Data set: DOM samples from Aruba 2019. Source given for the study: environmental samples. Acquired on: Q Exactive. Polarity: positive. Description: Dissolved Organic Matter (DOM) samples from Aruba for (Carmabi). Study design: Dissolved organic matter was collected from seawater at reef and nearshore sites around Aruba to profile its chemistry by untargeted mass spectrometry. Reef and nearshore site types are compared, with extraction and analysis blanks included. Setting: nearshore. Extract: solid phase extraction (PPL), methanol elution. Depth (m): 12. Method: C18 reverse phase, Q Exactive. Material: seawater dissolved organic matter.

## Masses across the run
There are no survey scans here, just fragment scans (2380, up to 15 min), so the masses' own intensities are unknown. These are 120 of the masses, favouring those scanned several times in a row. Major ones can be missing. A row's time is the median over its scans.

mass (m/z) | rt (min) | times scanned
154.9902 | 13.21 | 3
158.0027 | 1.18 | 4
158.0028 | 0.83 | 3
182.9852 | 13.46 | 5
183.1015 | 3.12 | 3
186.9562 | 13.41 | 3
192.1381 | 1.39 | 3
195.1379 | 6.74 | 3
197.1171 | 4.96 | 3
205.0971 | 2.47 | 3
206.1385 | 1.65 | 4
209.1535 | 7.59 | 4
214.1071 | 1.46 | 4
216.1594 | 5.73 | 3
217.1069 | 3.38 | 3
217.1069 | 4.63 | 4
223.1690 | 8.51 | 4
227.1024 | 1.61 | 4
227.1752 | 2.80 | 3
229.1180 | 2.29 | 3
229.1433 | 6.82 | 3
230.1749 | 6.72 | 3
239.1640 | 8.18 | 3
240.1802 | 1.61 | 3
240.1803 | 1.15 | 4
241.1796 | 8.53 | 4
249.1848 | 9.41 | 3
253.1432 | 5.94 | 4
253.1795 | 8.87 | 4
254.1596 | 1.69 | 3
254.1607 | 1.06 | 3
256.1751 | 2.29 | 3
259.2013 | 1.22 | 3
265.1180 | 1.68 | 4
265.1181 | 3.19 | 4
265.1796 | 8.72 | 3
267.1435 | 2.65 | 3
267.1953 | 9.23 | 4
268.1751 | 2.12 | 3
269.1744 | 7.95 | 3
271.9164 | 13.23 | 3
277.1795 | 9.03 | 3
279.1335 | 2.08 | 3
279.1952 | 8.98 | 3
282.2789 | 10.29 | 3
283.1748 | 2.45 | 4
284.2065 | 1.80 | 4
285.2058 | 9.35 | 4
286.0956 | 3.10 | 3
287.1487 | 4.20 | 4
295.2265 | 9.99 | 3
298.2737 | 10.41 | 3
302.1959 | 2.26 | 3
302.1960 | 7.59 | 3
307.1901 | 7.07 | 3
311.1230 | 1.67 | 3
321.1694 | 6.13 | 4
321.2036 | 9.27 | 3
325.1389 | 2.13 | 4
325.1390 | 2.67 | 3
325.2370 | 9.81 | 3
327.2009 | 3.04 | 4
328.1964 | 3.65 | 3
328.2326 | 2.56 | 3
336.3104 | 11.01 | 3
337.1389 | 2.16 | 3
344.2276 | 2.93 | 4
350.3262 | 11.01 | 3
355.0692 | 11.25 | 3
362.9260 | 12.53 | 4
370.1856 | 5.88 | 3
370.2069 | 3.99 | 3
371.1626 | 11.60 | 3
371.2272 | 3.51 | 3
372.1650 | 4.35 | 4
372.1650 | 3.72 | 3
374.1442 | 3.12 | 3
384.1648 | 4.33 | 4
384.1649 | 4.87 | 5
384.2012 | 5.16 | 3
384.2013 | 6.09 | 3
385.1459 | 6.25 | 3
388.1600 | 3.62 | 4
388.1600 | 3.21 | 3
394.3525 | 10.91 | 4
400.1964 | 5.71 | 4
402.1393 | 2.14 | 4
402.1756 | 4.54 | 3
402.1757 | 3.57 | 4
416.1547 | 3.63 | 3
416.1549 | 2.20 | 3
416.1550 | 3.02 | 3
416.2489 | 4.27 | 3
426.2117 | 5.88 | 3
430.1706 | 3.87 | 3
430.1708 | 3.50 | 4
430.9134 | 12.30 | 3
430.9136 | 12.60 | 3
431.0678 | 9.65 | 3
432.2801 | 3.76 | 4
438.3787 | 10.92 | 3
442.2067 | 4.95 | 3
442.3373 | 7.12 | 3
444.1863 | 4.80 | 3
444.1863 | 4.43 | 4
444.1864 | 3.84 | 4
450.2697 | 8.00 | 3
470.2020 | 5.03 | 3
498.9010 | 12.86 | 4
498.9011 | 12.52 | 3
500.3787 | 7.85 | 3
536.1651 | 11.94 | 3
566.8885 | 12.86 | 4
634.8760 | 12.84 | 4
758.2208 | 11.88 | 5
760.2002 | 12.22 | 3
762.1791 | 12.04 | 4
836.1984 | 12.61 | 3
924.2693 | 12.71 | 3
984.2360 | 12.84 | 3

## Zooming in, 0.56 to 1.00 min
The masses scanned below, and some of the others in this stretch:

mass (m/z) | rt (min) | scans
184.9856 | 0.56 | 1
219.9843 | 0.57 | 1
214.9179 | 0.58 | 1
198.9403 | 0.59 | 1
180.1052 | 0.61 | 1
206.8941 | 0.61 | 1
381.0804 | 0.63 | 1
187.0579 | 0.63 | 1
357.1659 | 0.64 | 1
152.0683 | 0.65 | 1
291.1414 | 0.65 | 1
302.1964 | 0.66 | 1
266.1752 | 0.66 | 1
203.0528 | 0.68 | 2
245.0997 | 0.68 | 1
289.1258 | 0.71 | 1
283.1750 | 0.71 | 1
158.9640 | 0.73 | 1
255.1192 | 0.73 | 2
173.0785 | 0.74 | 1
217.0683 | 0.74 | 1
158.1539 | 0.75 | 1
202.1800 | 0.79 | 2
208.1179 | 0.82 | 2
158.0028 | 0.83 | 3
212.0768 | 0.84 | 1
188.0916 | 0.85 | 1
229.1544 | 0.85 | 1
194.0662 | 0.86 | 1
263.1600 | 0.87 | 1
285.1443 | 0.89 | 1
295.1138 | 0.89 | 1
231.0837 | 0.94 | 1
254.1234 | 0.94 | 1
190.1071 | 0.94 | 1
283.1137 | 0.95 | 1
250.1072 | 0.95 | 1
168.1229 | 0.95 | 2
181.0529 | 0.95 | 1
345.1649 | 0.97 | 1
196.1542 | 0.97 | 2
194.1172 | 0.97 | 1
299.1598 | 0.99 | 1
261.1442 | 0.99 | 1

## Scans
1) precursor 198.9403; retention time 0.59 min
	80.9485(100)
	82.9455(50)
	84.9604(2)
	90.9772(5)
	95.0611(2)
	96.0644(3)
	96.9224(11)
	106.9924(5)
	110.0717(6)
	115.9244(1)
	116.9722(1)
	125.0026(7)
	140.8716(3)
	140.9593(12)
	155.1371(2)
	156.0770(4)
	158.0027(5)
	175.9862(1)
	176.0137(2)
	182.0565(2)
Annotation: Reads as inorganic or metal-containing ion.

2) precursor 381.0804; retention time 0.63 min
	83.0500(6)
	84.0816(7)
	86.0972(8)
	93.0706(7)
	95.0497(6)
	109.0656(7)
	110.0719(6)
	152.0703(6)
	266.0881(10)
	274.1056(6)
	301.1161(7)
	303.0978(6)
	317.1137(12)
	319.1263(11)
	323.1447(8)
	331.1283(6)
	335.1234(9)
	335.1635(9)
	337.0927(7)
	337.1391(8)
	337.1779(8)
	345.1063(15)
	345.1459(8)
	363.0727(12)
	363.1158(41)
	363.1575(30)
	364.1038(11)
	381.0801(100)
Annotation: Small ions: 152.0703 C8H10NO2+, 95.0497 C6H7O+.

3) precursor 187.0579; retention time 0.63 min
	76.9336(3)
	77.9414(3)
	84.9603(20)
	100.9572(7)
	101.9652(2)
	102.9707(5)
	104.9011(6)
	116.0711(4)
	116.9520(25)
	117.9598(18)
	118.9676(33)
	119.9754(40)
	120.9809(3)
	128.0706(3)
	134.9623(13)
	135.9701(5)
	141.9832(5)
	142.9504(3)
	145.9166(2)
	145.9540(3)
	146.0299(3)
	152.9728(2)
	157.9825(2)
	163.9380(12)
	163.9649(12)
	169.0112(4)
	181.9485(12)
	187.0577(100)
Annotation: Tentative composition C6H12NaO5+. This spectrum alone may not be enough to confirm it. Much of the strong signal is not assigned to this ion.

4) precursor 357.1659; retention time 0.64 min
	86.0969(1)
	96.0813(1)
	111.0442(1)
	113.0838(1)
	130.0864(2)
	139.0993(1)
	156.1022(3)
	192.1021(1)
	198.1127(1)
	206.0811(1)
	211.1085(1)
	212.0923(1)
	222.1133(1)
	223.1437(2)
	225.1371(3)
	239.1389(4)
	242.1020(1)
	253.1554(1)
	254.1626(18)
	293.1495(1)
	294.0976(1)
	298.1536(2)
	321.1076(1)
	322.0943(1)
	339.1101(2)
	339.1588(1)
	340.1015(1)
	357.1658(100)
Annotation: Formula candidates: C16H25N2O7+ 0.78. If right, neutral C16H24N2O7, [M+H]+. Assuming C16H25N2O7+: fragments: 293.1495 C15H21N2O4+, 242.1020 C11H16NO5+, 239.1389 C12H19N2O3+, 223.1437 C12H19N2O2+, 211.1085 C10H15N2O3+, 206.0811 C11H12NO3+, 198.1127 C10H16NO3+, 192.1021 C11H14NO2+, 156.1022 C8H14NO2+, 130.0864 C6H12NO2+, 96.0813 C6H10N+, 86.0969 C5H12N+.

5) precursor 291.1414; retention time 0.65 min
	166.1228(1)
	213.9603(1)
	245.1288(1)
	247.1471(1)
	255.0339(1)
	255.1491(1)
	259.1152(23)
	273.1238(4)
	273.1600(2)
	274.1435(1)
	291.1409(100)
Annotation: Reads as calcium adduct ion (CaC11H27N2O2S+).

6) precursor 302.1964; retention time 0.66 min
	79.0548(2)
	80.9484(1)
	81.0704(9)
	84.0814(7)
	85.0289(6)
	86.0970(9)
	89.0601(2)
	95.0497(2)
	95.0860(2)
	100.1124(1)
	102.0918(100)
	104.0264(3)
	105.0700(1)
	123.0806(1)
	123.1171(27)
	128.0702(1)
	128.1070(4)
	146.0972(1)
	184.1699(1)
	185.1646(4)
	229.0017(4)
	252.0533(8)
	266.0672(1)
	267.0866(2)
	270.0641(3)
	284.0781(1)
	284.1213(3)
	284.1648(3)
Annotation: Formula candidates: C15H28NO5+ 0.62. If right, neutral C15H27NO5, [M+H]+. Assuming C15H28NO5+: assigned ions: 128.1070 C7H14NO+, 123.1171 C9H15+, 102.0918 C5H12NO+, 86.0970 C5H12N+, 85.0289 C4H5O2+, 84.0814 C5H10N+, 81.0704 C6H9+.

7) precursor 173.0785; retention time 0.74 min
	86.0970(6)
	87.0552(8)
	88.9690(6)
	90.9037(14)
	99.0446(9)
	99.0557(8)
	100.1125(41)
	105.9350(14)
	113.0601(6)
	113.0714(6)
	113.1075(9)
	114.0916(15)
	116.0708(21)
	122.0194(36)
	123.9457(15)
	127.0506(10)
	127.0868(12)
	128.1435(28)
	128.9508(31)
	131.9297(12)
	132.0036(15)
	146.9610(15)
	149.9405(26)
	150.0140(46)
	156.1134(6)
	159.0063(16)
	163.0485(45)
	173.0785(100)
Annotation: Small ions: 127.0868 C6H11N2O+, 127.0506 C5H7N2O2+, 116.0708 C5H10NO2+, 113.0714 C5H9N2O+, 99.0557 C4H7N2O+, 99.0446 C5H7O2+.

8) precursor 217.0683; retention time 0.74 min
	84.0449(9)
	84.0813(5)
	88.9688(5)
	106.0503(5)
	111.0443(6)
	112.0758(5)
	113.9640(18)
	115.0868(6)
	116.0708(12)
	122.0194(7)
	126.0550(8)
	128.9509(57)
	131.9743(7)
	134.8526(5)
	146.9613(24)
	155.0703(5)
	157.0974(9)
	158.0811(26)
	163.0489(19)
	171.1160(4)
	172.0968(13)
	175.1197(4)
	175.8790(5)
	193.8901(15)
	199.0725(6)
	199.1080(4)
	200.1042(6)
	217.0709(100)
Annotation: Tentative composition C7H14NaO6+. A better scan would help confirm this.

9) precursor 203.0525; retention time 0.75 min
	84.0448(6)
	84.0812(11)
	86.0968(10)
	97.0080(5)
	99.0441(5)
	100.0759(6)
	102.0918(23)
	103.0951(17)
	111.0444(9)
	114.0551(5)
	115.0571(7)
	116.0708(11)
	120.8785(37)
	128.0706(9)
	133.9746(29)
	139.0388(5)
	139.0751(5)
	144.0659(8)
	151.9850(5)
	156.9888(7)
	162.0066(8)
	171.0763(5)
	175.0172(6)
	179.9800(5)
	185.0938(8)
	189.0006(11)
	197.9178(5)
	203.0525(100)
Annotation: Small ions: 84.0448 C4H6NO+. Commonly read as 84.0448 (glutamate or glutamine fragment), though other structures fit.

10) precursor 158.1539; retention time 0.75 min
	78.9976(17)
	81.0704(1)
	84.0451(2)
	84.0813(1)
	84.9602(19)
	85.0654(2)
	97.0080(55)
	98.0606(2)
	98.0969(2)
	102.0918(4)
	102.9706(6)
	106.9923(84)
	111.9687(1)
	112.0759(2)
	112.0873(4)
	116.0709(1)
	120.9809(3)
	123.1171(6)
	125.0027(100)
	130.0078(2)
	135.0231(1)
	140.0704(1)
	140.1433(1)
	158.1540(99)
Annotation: Tentative composition C9H20NO+. A better scan would help confirm this. Much of the strong signal is not assigned to this ion.

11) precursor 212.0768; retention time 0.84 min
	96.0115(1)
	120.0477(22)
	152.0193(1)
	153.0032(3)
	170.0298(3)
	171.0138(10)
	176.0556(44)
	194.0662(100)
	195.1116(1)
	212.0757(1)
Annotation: Tentative composition C6H14NO7+. Another ion of the same compound would help confirm this.
Assigned peaks:
  212.0757 C6H14NO7+ precursor
  194.0662 C6H12NO6+ loss of H2O
  176.0556 C6H10NO5+ loss of 2 H2O

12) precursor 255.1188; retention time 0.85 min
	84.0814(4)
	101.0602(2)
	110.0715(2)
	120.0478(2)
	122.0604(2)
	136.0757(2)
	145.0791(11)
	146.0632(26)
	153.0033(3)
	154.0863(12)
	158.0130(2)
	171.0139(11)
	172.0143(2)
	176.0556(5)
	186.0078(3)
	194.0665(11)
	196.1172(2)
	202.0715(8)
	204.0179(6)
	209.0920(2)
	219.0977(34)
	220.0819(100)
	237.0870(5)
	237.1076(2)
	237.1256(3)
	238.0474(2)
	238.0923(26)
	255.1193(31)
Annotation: Precursor loses NH3 to 238.0923, H2O + NH3 to 220.0819, 2 H2O to 219.0977.

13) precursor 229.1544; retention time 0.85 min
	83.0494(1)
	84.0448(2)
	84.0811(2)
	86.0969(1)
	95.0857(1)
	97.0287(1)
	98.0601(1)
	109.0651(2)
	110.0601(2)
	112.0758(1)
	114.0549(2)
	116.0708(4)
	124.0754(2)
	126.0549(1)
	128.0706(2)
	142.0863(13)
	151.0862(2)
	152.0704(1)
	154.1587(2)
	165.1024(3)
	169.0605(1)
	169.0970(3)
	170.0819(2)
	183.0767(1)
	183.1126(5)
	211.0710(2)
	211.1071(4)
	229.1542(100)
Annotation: Tentative composition C11H21N2O3+. This spectrum alone may not be enough to confirm it.
Candidates for C11H20N2O3 [M]+, with the chance of each:
  0.20 Tmap, CC(C(=O)N1CCCC1C(=O)[O-])[N+](C)(C)C
  0.80 none of these
Assigned peaks:
  229.1542 C11H21N2O3+ precursor
  183.1126 C9H15N2O2+ loss of C2H6O
  170.0819 C8H12NO3+ loss of C3H9N
  169.0970 C8H13N2O2+ loss of C3H8O
  165.1024 C9H13N2O+
  154.1587 C10H20N+ loss of CHNO3
  152.0704 C8H10NO2+
  151.0862 C8H11N2O+
  142.0863 C7H12NO2+ loss of C4H9NO
  128.0706 C6H10NO2+
  126.0549 C6H8NO2+
  124.0754 C7H10NO+
  116.0708 C5H10NO2+
  114.0549 C5H8NO2+
  112.0758 C6H10NO+
  110.0601 C6H8NO+
  109.0651 C7H9O+
  98.0601 C5H8NO+
  97.0287 C5H5O2+
  95.0857 C7H11+
  86.0969 C5H12N+
  84.0811 C5H10N+
  84.0448 C4H6NO+
  83.0494 C5H7O+

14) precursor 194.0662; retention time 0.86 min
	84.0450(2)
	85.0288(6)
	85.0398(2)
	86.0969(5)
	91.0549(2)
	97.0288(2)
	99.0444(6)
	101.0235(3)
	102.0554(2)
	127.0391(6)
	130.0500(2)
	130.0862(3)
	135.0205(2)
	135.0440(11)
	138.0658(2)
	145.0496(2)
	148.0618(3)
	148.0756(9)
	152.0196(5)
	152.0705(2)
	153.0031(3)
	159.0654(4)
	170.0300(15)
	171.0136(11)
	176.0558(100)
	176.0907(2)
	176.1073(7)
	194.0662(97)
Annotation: Likely formula C6H11NO6 ([M+H]+, ion C6H12NO6+).
Assigned peaks:
  194.0662 C6H12NO6+ precursor
  176.0558 C6H10NO5+ loss of H2O
  152.0196 C3H6NO6+ loss of C3H6
  99.0444 C5H7O2+ loss of CH5NO4
  85.0288 C4H5O2+

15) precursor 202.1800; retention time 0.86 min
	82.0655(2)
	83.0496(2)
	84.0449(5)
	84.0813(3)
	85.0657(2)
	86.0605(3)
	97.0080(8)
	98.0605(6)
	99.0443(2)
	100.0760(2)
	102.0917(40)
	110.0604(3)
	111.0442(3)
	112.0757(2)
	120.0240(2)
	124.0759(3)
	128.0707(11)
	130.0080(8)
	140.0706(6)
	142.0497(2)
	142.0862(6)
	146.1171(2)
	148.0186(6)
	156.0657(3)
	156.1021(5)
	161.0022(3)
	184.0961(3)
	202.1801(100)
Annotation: Tentative composition C11H24NO2+. This spectrum alone may not be enough to confirm it.
Candidates for C11H23NO2 [M+H]+, with the chance of each:
  0.20 4-Hydroxy-1-(2-hydroxyethyl)-2,2,6,6-tetramethylpiperidine, CC1(C)CC(O)CC(C)(C)N1CCO
  0.80 none of these
Assigned peaks:
  202.1801 C11H24NO2+ precursor
  146.1171 C7H16NO2+ loss of C4H8
  102.0917 C5H12NO+
  100.0760 C5H10NO+
  99.0443 C5H7O2+
  98.0605 C5H8NO+
  86.0605 C4H8NO+
  85.0657 C5H9O+
  84.0813 C5H10N+
  84.0449 C4H6NO+
  83.0496 C5H7O+
  82.0655 C5H8N+

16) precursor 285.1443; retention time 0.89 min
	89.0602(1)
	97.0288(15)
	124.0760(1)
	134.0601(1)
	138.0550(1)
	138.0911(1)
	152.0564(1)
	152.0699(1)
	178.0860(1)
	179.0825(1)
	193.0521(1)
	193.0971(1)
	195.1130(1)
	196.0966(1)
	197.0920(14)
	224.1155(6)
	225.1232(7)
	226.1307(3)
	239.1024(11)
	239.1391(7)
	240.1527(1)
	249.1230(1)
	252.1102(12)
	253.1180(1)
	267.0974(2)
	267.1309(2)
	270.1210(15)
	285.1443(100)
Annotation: [M+H]+ of C13H20N2O5, probably Palythene, CC=CNC1=C(OC)C(=NCC(=O)O)CC(O)(CO)C1. Class: Carboxylic acids and derivatives.
Candidates for C13H20N2O5 [M+H]+, with the chance of each:
  0.73 Palythene, CC=CNC1=C(OC)C(=NCC(=O)O)CC(O)(CO)C1
  0.27 none of these
Assigned peaks:
  285.1443 C13H21N2O5+ precursor
  270.1210 C12H18N2O5+•
  253.1180 C12H17N2O4+ loss of CH4O
  252.1102 C12H16N2O4+•
  249.1230 C13H17N2O3+ loss of 2 H2O
  239.1391 C12H19N2O3+ loss of CH2O2
  239.1024 C11H15N2O4+ loss of C2H6O
  226.1307 C11H18N2O3+•
  225.1232 C11H17N2O3+ loss of C2H4O2
  224.1155 C11H16N2O3+•
  197.0920 C9H13N2O3+ loss of C4H8O2
  196.0966 C10H14NO3+ loss of C3H7NO2
  195.1130 C10H15N2O2+ loss of C3H6O3
  193.0971 C10H13N2O2+ loss of C3H8O3
  179.0825 C9H11N2O2+
  178.0860 C10H12NO2+
  152.0699 C8H10NO2+
  152.0564 C4H10NO5+
  138.0911 C8H12NO+
  138.0550 C7H8NO2+
  134.0601 C8H8NO+
  124.0760 C7H10NO+
  97.0288 C5H5O2+
  89.0602 C4H9O2+

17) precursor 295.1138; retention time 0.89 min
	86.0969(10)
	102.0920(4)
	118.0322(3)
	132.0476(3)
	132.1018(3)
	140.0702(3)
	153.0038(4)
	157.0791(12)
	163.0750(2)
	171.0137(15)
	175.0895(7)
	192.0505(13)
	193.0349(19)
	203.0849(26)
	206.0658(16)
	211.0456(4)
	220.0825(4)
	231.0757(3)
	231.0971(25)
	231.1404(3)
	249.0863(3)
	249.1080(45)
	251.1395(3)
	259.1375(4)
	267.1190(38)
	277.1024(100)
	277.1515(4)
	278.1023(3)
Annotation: Precursor loses CO to 267.1190, CH2O2 to 249.1080, CH2O2 + H2O to 231.0971. Small ions: 86.0969 C5H12N+.

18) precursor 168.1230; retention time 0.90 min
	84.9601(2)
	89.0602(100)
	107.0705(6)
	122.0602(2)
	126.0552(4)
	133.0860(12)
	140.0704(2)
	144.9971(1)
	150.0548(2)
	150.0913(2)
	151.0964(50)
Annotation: [M+NH4]+ of C6H14O4, probably Triethylene glycol, OCCOCCOCCO. Class: Organooxygen compounds.
Candidates for C6H14O4 [M+NH4]+, with the chance of each:
  0.81 Triethylene glycol, OCCOCCOCCO
  0.19 none of these
Assigned peaks:
  151.0964 C6H15O4+ loss of NH3
  133.0860 C6H13O3+ loss of H2O + NH3
  107.0705 C4H11O3+ loss of C2H7NO
  89.0602 C4H9O2+

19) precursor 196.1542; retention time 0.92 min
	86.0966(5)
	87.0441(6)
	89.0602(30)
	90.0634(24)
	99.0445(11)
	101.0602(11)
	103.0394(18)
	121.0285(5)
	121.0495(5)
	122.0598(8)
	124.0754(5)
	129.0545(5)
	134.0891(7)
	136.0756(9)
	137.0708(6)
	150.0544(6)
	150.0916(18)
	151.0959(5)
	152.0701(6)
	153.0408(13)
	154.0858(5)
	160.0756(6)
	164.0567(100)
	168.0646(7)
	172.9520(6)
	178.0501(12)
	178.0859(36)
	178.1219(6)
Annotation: Tentative composition C8H22NO4+. This spectrum alone may not be enough to confirm it.

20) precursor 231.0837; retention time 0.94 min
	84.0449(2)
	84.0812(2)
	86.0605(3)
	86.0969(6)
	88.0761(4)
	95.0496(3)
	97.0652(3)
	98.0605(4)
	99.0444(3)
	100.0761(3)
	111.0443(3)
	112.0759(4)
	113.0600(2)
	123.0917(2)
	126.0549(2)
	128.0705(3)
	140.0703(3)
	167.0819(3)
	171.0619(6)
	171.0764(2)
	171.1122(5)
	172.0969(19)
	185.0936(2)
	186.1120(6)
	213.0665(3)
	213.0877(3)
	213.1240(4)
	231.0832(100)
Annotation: Precursor loses C2H4O2 to 171.0619. Small ions: 171.0764 C7H11N2O3+, 167.0819 C8H11N2O2+, 140.0703 C7H10NO2+, 128.0705 C6H10NO2+, 126.0549 C6H8NO2+, 123.0917 C7H11N2+, 112.0759 C6H10NO+, 100.0761 C5H10NO+, 95.0496 C6H7O+, 88.0761 C4H10NO+, 84.0812 C5H10N+.

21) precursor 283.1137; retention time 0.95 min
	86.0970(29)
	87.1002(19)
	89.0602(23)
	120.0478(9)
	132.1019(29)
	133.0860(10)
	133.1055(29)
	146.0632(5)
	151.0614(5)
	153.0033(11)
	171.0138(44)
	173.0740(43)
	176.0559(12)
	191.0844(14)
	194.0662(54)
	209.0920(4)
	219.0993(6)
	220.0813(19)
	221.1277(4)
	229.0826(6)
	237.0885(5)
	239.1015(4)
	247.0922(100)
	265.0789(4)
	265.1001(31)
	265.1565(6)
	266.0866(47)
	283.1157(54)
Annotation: Precursor loses NH3 to 266.0866, 2 H2O to 247.0922. Small ions: 133.0860 C6H13O3+, 89.0602 C4H9O2+. Commonly read as 89.0602 (polyethylene glycol unit), though other structures fit.

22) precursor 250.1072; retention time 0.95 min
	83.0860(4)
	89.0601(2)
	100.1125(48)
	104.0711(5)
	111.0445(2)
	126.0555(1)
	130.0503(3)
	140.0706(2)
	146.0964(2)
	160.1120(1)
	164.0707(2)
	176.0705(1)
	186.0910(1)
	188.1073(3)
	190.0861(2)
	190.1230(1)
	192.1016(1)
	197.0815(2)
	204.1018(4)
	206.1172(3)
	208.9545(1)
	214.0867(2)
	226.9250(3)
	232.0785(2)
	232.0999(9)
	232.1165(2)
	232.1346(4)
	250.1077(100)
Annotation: The ion is C13H16NO4+.

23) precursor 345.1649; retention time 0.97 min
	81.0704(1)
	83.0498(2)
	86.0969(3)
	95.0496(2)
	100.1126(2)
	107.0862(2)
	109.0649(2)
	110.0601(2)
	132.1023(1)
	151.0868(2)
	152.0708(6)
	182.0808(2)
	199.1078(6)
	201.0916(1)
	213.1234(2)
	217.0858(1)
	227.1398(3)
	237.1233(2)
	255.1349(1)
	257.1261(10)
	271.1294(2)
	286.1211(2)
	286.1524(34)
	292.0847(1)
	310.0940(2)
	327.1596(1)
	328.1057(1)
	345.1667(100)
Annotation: Tentative composition C15H25N2O7+.
Candidates for C15H24N2O7 [M+H]+, with the chance of each:
  0.15 COC1=C(NC(C(=O)O)C(C)C)CC(O)(CO)CC1=NCC(=O)O
  0.85 none of these
Assigned peaks:
  345.1667 C15H25N2O7+ precursor
  286.1524 C13H22N2O5+•
  271.1294 C12H19N2O5+ loss of C3H6O2
  257.1261 C12H19NO5+•
  237.1233 C12H17N2O3+
  227.1398 C11H19N2O3+
  213.1234 C10H17N2O3+
  199.1078 C9H15N2O3+
  182.0808 C9H12NO3+
  152.0708 C8H10NO2+
  151.0868 C8H11N2O+
  110.0601 C6H8NO+
  109.0649 C7H9O+
  107.0862 C8H11+
  100.1126 C6H14N+
  95.0496 C6H7O+
  86.0969 C5H12N+
  83.0498 C5H7O+

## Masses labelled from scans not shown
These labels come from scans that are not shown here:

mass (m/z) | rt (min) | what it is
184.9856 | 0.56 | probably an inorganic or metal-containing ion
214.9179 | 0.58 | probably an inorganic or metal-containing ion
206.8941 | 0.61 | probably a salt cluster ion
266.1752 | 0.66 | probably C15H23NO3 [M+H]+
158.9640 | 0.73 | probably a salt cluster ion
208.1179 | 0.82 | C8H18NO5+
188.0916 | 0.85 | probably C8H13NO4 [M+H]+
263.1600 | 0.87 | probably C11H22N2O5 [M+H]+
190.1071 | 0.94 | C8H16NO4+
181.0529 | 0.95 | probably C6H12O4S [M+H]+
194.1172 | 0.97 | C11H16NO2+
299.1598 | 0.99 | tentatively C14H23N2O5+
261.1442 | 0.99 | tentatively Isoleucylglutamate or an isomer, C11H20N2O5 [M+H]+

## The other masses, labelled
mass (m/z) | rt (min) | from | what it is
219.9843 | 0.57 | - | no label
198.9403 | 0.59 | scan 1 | probably an inorganic or metal-containing ion
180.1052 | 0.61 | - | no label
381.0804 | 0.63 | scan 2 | no label
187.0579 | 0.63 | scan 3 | tentatively C6H12NaO5+ (the spectrum may be mixed)
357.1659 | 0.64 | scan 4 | no label
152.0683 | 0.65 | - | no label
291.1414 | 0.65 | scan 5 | probably a calcium adduct ion
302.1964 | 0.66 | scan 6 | no label
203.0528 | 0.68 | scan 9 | no label
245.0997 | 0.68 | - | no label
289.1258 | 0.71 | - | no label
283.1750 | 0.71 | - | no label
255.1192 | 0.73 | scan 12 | no label
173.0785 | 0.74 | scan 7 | no label
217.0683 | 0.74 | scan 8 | tentatively C7H14NaO6+
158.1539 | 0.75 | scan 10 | tentatively C9H20NO+ (the spectrum may be mixed)
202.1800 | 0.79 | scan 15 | tentatively C11H24NO2+
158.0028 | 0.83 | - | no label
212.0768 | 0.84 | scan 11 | tentatively C6H14NO7+
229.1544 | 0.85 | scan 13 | tentatively C11H21N2O3+
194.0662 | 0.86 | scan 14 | probably C6H11NO6 [M+H]+
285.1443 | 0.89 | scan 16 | likely Palythene, C13H20N2O5 [M+H]+
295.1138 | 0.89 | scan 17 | no label
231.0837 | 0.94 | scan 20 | no label
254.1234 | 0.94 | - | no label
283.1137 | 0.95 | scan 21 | no label
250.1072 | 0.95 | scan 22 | probably C13H16NO4+
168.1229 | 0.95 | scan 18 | likely Triethylene glycol, C6H14O4 [M+NH4]+, usually a lab contaminant
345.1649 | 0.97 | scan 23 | tentatively C15H25N2O7+
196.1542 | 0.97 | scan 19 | tentatively C8H22NO4+